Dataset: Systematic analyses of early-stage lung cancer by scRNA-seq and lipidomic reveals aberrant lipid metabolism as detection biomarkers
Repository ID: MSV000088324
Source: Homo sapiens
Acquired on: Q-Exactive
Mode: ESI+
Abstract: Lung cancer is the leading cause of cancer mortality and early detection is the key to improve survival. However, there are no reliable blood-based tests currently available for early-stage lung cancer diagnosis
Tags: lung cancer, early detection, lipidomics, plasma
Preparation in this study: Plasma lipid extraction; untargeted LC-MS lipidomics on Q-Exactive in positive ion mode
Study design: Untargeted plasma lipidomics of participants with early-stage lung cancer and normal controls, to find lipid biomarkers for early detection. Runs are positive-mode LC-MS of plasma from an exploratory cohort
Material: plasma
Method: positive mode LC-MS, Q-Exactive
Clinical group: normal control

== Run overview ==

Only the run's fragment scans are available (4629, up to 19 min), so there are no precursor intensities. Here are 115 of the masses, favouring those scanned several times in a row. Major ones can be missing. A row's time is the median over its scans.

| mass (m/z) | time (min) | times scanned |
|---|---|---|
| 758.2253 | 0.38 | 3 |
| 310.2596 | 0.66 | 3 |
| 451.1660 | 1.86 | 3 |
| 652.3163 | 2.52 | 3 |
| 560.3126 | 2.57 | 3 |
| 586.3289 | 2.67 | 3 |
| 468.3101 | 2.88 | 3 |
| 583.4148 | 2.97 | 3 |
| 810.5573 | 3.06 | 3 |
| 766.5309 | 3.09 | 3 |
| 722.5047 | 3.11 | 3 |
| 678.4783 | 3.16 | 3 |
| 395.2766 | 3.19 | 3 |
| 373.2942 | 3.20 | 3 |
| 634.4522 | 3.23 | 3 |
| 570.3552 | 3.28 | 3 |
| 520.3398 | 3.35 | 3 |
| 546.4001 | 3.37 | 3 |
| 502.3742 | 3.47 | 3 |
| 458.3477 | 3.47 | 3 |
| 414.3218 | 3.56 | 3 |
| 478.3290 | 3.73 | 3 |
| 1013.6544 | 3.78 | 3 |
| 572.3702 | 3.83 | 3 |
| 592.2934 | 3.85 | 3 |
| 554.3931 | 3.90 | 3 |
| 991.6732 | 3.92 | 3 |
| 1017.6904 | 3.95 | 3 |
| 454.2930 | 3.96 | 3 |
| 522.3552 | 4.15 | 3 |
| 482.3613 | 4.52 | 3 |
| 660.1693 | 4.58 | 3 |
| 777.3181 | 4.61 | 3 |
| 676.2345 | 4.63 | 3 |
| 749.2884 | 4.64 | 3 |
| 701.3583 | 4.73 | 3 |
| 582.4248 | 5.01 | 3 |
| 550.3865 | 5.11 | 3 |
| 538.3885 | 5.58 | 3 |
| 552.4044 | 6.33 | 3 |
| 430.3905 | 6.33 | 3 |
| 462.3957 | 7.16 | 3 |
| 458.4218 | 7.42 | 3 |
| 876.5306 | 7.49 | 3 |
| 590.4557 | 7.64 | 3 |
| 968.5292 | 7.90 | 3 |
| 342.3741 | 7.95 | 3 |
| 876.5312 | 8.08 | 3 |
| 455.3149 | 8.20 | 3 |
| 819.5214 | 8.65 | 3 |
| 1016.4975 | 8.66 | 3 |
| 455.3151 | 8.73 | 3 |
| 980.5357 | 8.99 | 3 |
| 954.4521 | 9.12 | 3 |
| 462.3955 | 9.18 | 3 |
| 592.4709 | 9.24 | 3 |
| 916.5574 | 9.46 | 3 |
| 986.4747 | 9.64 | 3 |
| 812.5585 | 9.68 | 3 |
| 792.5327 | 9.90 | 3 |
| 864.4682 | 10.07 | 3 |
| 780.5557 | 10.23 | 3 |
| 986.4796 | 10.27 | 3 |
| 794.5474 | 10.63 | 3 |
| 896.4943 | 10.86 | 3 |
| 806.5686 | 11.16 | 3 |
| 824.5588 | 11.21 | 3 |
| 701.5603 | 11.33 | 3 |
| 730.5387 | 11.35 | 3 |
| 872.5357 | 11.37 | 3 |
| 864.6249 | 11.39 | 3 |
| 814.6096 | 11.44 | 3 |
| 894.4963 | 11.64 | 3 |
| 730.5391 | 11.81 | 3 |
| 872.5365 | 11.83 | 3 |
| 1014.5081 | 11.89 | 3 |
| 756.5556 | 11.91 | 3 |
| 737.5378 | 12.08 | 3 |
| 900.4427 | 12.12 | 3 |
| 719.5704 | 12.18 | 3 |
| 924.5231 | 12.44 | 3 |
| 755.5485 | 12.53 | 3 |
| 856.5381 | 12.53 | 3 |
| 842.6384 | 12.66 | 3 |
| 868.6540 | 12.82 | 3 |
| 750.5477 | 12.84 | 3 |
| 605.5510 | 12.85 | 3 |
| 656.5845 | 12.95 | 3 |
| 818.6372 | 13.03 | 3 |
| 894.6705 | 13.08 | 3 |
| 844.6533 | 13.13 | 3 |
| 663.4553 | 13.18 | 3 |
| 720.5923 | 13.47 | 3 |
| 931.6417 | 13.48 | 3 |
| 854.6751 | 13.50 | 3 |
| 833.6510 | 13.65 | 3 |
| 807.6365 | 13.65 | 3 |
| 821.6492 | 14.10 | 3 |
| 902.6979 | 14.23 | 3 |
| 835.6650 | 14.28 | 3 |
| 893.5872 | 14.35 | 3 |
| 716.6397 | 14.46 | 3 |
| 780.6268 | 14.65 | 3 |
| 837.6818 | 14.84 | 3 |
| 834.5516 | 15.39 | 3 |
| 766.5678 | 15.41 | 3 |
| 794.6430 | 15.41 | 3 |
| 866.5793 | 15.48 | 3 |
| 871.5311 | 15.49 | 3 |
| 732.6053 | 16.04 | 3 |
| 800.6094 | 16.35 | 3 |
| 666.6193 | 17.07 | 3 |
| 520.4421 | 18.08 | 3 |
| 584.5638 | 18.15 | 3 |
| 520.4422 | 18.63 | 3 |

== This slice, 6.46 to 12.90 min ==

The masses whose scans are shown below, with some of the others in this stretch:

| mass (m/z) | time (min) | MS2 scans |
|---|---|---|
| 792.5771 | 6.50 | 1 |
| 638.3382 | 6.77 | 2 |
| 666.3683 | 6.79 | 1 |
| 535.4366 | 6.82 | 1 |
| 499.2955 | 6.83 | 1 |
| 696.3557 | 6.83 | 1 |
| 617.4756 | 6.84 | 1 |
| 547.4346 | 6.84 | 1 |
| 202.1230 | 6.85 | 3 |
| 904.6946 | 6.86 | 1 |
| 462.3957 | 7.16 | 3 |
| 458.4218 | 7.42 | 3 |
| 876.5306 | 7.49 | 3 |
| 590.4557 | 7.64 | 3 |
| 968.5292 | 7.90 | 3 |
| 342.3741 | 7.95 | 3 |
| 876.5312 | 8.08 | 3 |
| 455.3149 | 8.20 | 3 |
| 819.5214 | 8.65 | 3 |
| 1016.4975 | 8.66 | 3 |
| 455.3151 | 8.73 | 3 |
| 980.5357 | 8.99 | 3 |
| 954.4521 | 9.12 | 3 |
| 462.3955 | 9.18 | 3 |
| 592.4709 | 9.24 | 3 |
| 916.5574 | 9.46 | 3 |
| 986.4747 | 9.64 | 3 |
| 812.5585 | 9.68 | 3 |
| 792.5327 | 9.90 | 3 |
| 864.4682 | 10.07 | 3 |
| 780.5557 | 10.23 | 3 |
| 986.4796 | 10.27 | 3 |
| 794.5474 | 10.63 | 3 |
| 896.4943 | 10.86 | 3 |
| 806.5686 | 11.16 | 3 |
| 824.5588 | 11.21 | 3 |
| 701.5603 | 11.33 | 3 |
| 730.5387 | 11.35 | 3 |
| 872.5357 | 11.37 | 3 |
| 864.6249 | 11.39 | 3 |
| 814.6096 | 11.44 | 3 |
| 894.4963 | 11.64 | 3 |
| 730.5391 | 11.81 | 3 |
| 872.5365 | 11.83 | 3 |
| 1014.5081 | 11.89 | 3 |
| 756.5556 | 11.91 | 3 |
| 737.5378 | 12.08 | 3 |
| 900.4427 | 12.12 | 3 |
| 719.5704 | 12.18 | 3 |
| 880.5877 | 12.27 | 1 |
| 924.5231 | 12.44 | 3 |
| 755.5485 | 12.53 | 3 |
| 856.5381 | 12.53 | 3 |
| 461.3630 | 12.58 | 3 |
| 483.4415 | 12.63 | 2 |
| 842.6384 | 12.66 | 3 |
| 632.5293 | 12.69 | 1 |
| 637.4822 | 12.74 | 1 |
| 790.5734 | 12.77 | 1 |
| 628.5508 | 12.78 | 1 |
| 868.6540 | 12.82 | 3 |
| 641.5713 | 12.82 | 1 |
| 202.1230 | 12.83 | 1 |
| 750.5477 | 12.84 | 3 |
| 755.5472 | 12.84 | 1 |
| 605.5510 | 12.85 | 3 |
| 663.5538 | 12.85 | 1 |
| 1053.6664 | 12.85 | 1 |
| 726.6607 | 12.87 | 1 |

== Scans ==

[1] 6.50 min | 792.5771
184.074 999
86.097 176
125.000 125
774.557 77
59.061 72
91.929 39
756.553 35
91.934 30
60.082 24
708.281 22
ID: [M+H]+ of PC 34:1;O2, C42H82NO10P.
Assigned peaks: 86.097 C5H12N+ | 125.000 C2H6O4P+

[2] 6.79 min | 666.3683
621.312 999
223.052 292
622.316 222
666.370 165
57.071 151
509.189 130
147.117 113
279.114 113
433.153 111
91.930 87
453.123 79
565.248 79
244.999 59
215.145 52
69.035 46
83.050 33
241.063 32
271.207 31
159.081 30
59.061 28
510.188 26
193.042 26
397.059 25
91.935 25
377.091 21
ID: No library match. No confident formula. Mass differences fit C2H7N to 621.312. Small ions: 57.071 C4H9+.

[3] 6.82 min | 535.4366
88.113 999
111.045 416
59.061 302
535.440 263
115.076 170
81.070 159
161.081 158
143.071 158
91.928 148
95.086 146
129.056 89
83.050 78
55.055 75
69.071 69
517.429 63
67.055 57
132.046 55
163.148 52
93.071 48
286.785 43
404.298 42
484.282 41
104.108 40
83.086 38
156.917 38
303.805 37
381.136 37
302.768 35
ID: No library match. Formula candidates: C28H59N2O7+, score 0.24. Small ions: 95.086 C7H11+, 88.113 C5H14N+, 81.070 C6H9+, 69.071 C5H9+, 67.055 C5H7+, 59.061 C2H7N2+, 55.055 C4H7+.

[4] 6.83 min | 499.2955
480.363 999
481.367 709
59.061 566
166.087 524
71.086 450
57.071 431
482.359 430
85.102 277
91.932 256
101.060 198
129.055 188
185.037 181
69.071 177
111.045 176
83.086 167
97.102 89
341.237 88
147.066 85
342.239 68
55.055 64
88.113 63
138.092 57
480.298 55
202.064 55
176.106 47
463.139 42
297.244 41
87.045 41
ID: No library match. No confident formula. Small ions: 97.102 C7H13+, 88.113 C5H14N+, 85.102 C6H13+, 83.086 C6H11+, 71.086 C5H11+, 69.071 C5H9+, 59.061 C2H7N2+, 57.071 C4H9+, 55.055 C4H7+.

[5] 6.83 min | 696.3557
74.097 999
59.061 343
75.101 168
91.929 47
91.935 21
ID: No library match. No confident formula. Small ions: 74.097 C4H12N+, 59.061 C2H7N2+.

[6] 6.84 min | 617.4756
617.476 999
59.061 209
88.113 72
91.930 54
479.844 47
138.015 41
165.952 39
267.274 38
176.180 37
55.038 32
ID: Best ion formula, uncertain: C36H66NaO6+. This scan alone may not settle the call.

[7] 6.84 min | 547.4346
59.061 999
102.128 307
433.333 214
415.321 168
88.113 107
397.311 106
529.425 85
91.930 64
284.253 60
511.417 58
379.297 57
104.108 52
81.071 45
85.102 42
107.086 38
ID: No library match. Formula candidates: C29H59N2O7+, score 0.27. Small ions: 104.108 C5H14NO+, 102.128 C6H16N+, 88.113 C5H14N+, 59.061 C2H7N2+.

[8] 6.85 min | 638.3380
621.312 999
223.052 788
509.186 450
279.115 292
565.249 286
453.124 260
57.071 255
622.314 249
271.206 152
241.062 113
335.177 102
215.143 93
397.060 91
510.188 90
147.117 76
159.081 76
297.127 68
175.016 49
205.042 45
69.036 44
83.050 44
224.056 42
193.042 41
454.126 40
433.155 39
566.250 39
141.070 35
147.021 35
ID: Tentatively CC(C)(C)c1ccc(OP2OCC3(CO2)COP(=O)(Oc2ccc(C(C)(C)C)cc2C(C)(C)C)OC3)c(C(C)(C)C)c1 (C33H50O7P2, [M+NH4]+).
Assigned peaks: 57.071 C4H9+ | 83.050 C5H7O+ | 147.117 C11H15+ | 159.081 C11H11O+ | 175.016 C6H8O4P+ | 215.143 C15H19O+ | 241.062 C11H14O4P+ | 271.206 C19H27O+ | 397.060 C17H19O7P2+ | 453.124 C21H27O7P2+ | 509.186 C25H35O7P2+ | 565.249 C29H43O7P2+ (loss of C4H11N) | 621.312 C33H51O7P2+ (loss of NH3)
Possible structures for C33H50O7P2 [M+NH4]+ (probability): CC(C)(C)c1ccc(OP2OCC3(CO2)COP(=O)(Oc2ccc(C(C)(C)C)cc2C(C)(C)C)OC3)c(C(C)(C)C)c1, p=0.55 | none of these, p=0.45

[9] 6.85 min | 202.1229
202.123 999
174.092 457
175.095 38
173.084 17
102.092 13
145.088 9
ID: Tentatively 6-ethoxy-2,4-dimethylquinoline, CCOc1ccc2nc(C)cc(C)c2c1 (C13H15NO, [M+H]+). Likely class: Quinolines and derivatives.
Assigned peaks: 174.092 C11H12NO+ (loss of C2H4) | 202.123 C13H16NO+ precursor
Possible structures for C13H15NO [M+H]+ (probability): 6-ethoxy-2,4-dimethylquinoline, CCOc1ccc2nc(C)cc(C)c2c1, p=0.67 | none of these, p=0.33

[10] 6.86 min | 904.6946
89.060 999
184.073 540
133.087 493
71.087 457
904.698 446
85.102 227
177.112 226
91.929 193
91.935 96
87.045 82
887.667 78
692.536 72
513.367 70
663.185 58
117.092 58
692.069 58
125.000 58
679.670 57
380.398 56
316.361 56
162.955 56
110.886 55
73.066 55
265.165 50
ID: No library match. No confident formula. Small ions: 89.060 C4H9O2+, 87.045 C4H7O2+, 85.102 C6H13+, 71.087 C5H11+. Possible markers: 89.060 (polyethylene glycol unit).

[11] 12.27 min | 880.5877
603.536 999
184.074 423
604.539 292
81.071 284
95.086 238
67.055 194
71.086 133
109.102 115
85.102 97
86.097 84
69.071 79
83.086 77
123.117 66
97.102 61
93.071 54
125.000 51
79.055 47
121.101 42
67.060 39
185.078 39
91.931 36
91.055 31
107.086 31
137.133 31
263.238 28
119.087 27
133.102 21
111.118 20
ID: Level 3: PI 36:2 | C45H83O13P | [M+NH4]+.
Assigned peaks: 67.055 C5H7+ | 69.071 C5H9+ | 71.086 C5H11+ | 79.055 C6H7+ | 81.071 C6H9+ | 83.086 C6H11+ | 85.102 C6H13+ | 93.071 C7H9+ | 95.086 C7H11+ | 97.102 C7H13+ | 109.102 C8H13+ | 121.101 C9H13+ | 123.117 C9H15+ | 603.536 C39H71O4+

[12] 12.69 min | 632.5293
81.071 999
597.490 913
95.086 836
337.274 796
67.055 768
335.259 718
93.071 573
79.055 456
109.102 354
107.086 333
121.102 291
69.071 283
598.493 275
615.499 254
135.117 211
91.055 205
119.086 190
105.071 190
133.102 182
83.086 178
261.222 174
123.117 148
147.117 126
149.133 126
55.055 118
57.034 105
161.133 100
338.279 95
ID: diacylglycerol; DG 18:2_18:3; C39H66O5; [M+NH4]+.
Assigned peaks: 55.055 C4H7+ | 57.034 C3H5O+ | 67.055 C5H7+ | 69.071 C5H9+ | 79.055 C6H7+ | 81.071 C6H9+ | 83.086 C6H11+ | 91.055 C7H7+ | 93.071 C7H9+ | 95.086 C7H11+ | 105.071 C8H9+ | 107.086 C8H11+ | 109.102 C8H13+ | 119.086 C9H11+ | 121.102 C9H13+ | 123.117 C9H15+ | 133.102 C10H13+ | 135.117 C10H15+ | 147.117 C11H15+ | 149.133 C11H17+ | 161.133 C12H17+ | 261.222 C18H29O+ | 335.259 C21H35O3+ | 337.274 C21H37O3+ | 597.490 C39H65O4+ (loss of H2O + NH3) | 615.499 C39H67O5+ (loss of NH3)

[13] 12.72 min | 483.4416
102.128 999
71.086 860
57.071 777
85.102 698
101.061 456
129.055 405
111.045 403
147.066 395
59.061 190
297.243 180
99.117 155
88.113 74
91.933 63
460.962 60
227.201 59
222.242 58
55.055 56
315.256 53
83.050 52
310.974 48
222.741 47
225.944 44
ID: C30H59O4+; most likely C30H58O4 as [M+H]+. No structure assigned. Likely class: Fatty Acyls.
Assigned peaks: 55.055 C4H7+ | 57.071 C4H9+ | 71.086 C5H11+ | 83.050 C5H7O+ | 85.102 C6H13+ | 99.117 C7H15+ | 101.061 C5H9O2+ | 111.045 C6H7O2+ | 129.055 C6H9O3+ | 147.066 C6H11O4+ | 227.201 C14H27O2+ | 297.243 C18H33O3+ | 315.256 C18H35O4+
Possible structures for C30H58O4 [M+H]+ (probability): bis(10-methylundecyl) hexanedioate, CC(C)CCCCCCCCCOC(=O)CCCCC(=O)OCCCCCCCCCC(C)C, p=0.24 | didodecyl hexanedioate, CCCCCCCCCCCCOC(=O)CCCCC(=O)OCCCCCCCCCCCC, p=0.09 | bis(2-ethyldecyl) hexanedioate, CCCCCCCCC(CC)COC(=O)CCCCC(=O)OCC(CC)CCCCCCCC, p=0.05 | bis(2-butyloctyl) hexanedioate, CCCCCCC(CCCC)COC(=O)CCCCC(=O)OCC(CCCC)CCCCCC, p=0.04 | none of these, p=0.58

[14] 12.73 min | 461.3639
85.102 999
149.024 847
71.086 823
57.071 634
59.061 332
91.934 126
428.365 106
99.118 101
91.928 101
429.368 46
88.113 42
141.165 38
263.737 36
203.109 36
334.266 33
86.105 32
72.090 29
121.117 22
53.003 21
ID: [M+H]+ of C29H48O4; a weak lead is CC(C)CCCCCCCCOC(=O)c1ccccc1C(=O)OCCCCCCCC(C)C or something close to it. Likely class: Benzene and substituted derivatives.
Assigned peaks: 57.071 C4H9+ | 71.086 C5H11+ | 85.102 C6H13+ | 99.118 C7H15+ | 149.024 C8H5O3+
Possible structures for C29H48O4 [M+H]+ (probability): CC(C)CCCCCCCCOC(=O)c1ccccc1C(=O)OCCCCCCCC(C)C, p=0.10 | 1-O-decyl 2-O-undecyl benzene-1,2-dicarboxylate, CCCCCCCCCCCOC(=O)c1ccccc1C(=O)OCCCCCCCCCC, p=0.08 | CC(C)CCCCCCCCCCOC(=O)c1ccccc1C(=O)OCCCCCC(C)C, p=0.05 | 1-O-decyl 2-O-(9-methyldecyl) benzene-1,2-dicarboxylate, CCCCCCCCCCOC(=O)c1ccccc1C(=O)OCCCCCCCCC(C)C, p=0.04 | 2-O-(8-methylnonyl) 1-O-undecyl benzene-1,2-dicarboxylate, CCCCCCCCCCCOC(=O)c1ccccc1C(=O)OCCCCCCCC(C)C, p=0.03 | none of these, p=0.70

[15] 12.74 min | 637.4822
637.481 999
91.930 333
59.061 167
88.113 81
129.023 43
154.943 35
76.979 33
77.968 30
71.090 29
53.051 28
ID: Appears at about the same time as scan 12, and the two masses fit one molecule, C39H66O5, as [M+NH4]+ there and [M+Na]+ here. That would make the ion C39H66NaO5+.

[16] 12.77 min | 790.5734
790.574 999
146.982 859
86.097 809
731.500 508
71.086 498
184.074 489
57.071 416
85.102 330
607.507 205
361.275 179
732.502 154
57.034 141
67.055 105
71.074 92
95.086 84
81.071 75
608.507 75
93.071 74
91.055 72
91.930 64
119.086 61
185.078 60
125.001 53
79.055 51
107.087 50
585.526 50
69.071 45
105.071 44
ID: A weak lead: PC O-36:4, C44H82NO7P, [M+Na]+.
Assigned peaks: 57.034 C3H5O+ | 57.071 C4H9+ | 67.055 C5H7+ | 69.071 C5H9+ | 71.086 C5H11+ | 79.055 C6H7+ | 81.071 C6H9+ | 85.102 C6H13+ | 86.097 C5H12N+ | 91.055 C7H7+ | 93.071 C7H9+ | 95.086 C7H11+ | 105.071 C8H9+ | 107.087 C8H11+ | 119.086 C9H11+ | 146.982 C2H5NaO4P+ | 731.500 C41H73NaO7P+ (loss of C3H9N) | 790.574 C44H82NNaO7P+ precursor

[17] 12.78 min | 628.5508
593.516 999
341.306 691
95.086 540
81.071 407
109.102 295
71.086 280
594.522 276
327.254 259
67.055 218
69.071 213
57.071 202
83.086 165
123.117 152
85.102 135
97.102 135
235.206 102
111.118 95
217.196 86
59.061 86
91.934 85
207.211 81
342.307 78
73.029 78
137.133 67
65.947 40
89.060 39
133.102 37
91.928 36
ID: Best ion formula, uncertain: C37H74NO6+.
Assigned peaks: 57.071 C4H9+ | 67.055 C5H7+ | 69.071 C5H9+ | 71.086 C5H11+ | 73.029 C3H5O2+ | 81.071 C6H9+ | 83.086 C6H11+ | 85.102 C6H13+ | 95.086 C7H11+ | 97.102 C7H13+ | 109.102 C8H13+ | 111.118 C8H15+ | 123.117 C9H15+ | 137.133 C10H17+ | 207.211 C15H27+ | 217.196 C16H25+ | 235.206 C16H27O+ | 327.254 C19H35O4+ | 341.306 C21H41O3+ | 593.516 C37H69O5+ (loss of H2O + NH3)

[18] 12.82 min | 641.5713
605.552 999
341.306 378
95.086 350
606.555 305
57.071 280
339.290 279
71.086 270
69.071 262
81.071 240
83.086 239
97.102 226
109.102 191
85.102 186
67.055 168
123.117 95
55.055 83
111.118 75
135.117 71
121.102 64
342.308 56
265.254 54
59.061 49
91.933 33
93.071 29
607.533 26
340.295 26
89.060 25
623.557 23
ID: Best ion formula, uncertain: C39H77O6+.
Assigned peaks: 55.055 C4H7+ | 57.071 C4H9+ | 67.055 C5H7+ | 69.071 C5H9+ | 71.086 C5H11+ | 81.071 C6H9+ | 83.086 C6H11+ | 85.102 C6H13+ | 95.086 C7H11+ | 97.102 C7H13+ | 109.102 C8H13+ | 111.118 C8H15+ | 121.102 C9H13+ | 123.117 C9H15+ | 135.117 C10H15+ | 265.254 C18H33O+ | 339.290 C21H39O3+ | 341.306 C21H41O3+ | 605.552 C39H73O4+ (loss of 2 H2O)

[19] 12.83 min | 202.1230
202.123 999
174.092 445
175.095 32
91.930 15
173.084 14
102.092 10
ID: Tentatively 6-ethoxy-2,4-dimethylquinoline, CCOc1ccc2nc(C)cc(C)c2c1 (C13H15NO, [M+H]+).
Assigned peaks: 174.092 C11H12NO+ (loss of C2H4) | 202.123 C13H16NO+ precursor
Possible structures for C13H15NO [M+H]+ (probability): 6-ethoxy-2,4-dimethylquinoline, CCOc1ccc2nc(C)cc(C)c2c1, p=0.66 | none of these, p=0.34

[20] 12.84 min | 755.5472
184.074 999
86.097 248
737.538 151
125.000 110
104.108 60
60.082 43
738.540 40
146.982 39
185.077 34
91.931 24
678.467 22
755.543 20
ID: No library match. No confident formula. Mass differences fit H2O to 737.538. Small ions: 104.108 C5H14NO+, 86.097 C5H12N+.

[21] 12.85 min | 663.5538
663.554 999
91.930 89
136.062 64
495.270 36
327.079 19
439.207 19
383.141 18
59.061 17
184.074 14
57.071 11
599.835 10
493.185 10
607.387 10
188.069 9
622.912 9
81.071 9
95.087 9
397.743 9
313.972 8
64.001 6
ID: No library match. No confident formula. Small ions: 95.087 C7H11+, 81.071 C6H9+, 59.061 C2H7N2+, 57.071 C4H9+.

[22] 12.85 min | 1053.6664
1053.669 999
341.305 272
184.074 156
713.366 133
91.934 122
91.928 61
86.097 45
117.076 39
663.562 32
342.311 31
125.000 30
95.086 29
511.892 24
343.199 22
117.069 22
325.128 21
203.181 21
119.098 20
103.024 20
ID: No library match. No confident formula. Small ions: 95.086 C7H11+, 86.097 C5H12N+.

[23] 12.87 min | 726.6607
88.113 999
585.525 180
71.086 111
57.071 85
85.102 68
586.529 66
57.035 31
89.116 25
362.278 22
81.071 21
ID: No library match. No confident formula. Small ions: 88.113 C5H14N+, 85.102 C6H13+, 71.086 C5H11+, 57.071 C4H9+.

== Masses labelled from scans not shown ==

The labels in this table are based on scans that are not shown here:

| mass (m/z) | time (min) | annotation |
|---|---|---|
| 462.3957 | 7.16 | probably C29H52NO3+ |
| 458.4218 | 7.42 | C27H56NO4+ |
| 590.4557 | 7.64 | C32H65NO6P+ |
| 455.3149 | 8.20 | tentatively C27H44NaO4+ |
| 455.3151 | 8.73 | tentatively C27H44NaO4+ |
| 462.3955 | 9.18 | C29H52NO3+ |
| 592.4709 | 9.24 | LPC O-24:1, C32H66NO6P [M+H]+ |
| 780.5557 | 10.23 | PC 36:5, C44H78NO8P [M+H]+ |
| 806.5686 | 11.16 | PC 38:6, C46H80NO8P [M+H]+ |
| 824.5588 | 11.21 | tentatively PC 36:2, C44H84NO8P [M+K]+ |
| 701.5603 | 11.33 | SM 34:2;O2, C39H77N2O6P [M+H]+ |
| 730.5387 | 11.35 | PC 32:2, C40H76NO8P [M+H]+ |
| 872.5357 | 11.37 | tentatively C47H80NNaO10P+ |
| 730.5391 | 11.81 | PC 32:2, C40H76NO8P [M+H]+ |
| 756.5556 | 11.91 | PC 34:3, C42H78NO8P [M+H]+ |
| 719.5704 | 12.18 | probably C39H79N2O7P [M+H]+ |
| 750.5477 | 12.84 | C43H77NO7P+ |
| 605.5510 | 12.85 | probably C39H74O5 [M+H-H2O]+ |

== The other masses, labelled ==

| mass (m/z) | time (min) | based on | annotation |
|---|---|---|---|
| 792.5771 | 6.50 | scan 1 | PC 34:1;O2, C42H82NO10P [M+H]+ |
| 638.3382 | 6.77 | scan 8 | tentatively CC(C)(C)c1ccc(OP2OCC3(CO2)COP(=O)(Oc2ccc(C(C)(C)C)cc2C(C)(C)C)OC3)c(C(C)(C)C)c1, C33H50O7P2 [M+NH4]+, usually a lab contaminant |
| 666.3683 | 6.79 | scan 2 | unknown |
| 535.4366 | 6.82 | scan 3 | unknown |
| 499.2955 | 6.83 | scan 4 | unknown |
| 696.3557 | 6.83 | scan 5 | unknown |
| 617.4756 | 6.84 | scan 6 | tentatively C36H66NaO6+ |
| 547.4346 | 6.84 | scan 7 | unknown |
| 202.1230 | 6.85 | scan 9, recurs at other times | tentatively 6-ethoxy-2,4-dimethylquinoline, C13H15NO [M+H]+ (perhaps background, or a peak's tail) |
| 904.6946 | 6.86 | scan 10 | unknown |
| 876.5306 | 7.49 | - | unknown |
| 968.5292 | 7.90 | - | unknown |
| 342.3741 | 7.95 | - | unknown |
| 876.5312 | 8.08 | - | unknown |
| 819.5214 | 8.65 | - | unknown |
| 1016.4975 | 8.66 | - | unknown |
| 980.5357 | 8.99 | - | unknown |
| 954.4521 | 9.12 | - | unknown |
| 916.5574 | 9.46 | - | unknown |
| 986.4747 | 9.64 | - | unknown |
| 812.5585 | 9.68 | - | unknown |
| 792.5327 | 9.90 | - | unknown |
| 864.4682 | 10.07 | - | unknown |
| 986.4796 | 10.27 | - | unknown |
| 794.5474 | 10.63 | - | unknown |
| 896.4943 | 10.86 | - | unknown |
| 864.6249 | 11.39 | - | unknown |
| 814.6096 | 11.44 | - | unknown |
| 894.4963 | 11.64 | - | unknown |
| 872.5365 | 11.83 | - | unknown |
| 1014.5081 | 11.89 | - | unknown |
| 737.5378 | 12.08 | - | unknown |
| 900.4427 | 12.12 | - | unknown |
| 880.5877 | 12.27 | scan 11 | PI 36:2, C45H83O13P [M+NH4]+ |
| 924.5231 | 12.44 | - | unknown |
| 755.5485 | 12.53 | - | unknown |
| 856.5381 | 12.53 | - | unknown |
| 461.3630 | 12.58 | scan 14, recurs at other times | tentatively CC(C)CCCCCCCCOC(=O)c1ccccc1C(=O)OCCCCCCCC(C)C or an isomer, C29H48O4 [M+H]+, usually a lab contaminant (perhaps background, or a peak's tail) |
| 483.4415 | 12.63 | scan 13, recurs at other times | probably C30H58O4 [M+H]+ (perhaps background, or a peak's tail) |
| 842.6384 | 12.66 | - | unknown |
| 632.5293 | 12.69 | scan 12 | DG 18:2_18:3, C39H66O5 [M+NH4]+ |
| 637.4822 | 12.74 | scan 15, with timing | probably [M+Na]+ of the molecule that gives 632.5293 (DG 18:2_18:3) |
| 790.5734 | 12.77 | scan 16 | tentatively PC O-36:4, C44H82NO7P [M+Na]+ |
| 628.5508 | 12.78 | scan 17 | tentatively C37H74NO6+ |
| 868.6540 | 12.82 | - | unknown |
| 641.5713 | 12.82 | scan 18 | tentatively C39H77O6+ |
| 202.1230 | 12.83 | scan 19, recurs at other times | tentatively 6-ethoxy-2,4-dimethylquinoline, C13H15NO [M+H]+ (perhaps background, or a peak's tail) |
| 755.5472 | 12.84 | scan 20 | unknown |
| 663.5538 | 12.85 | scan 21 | unknown |
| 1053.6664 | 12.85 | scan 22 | unknown |
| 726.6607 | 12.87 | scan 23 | unknown |

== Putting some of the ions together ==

- At 12.69 min, 2 masses probably come from one molecule, DG 18:2_18:3 (C39H66O5): 632.5293 [M+NH4]+ and 637.4822 [M+Na]+.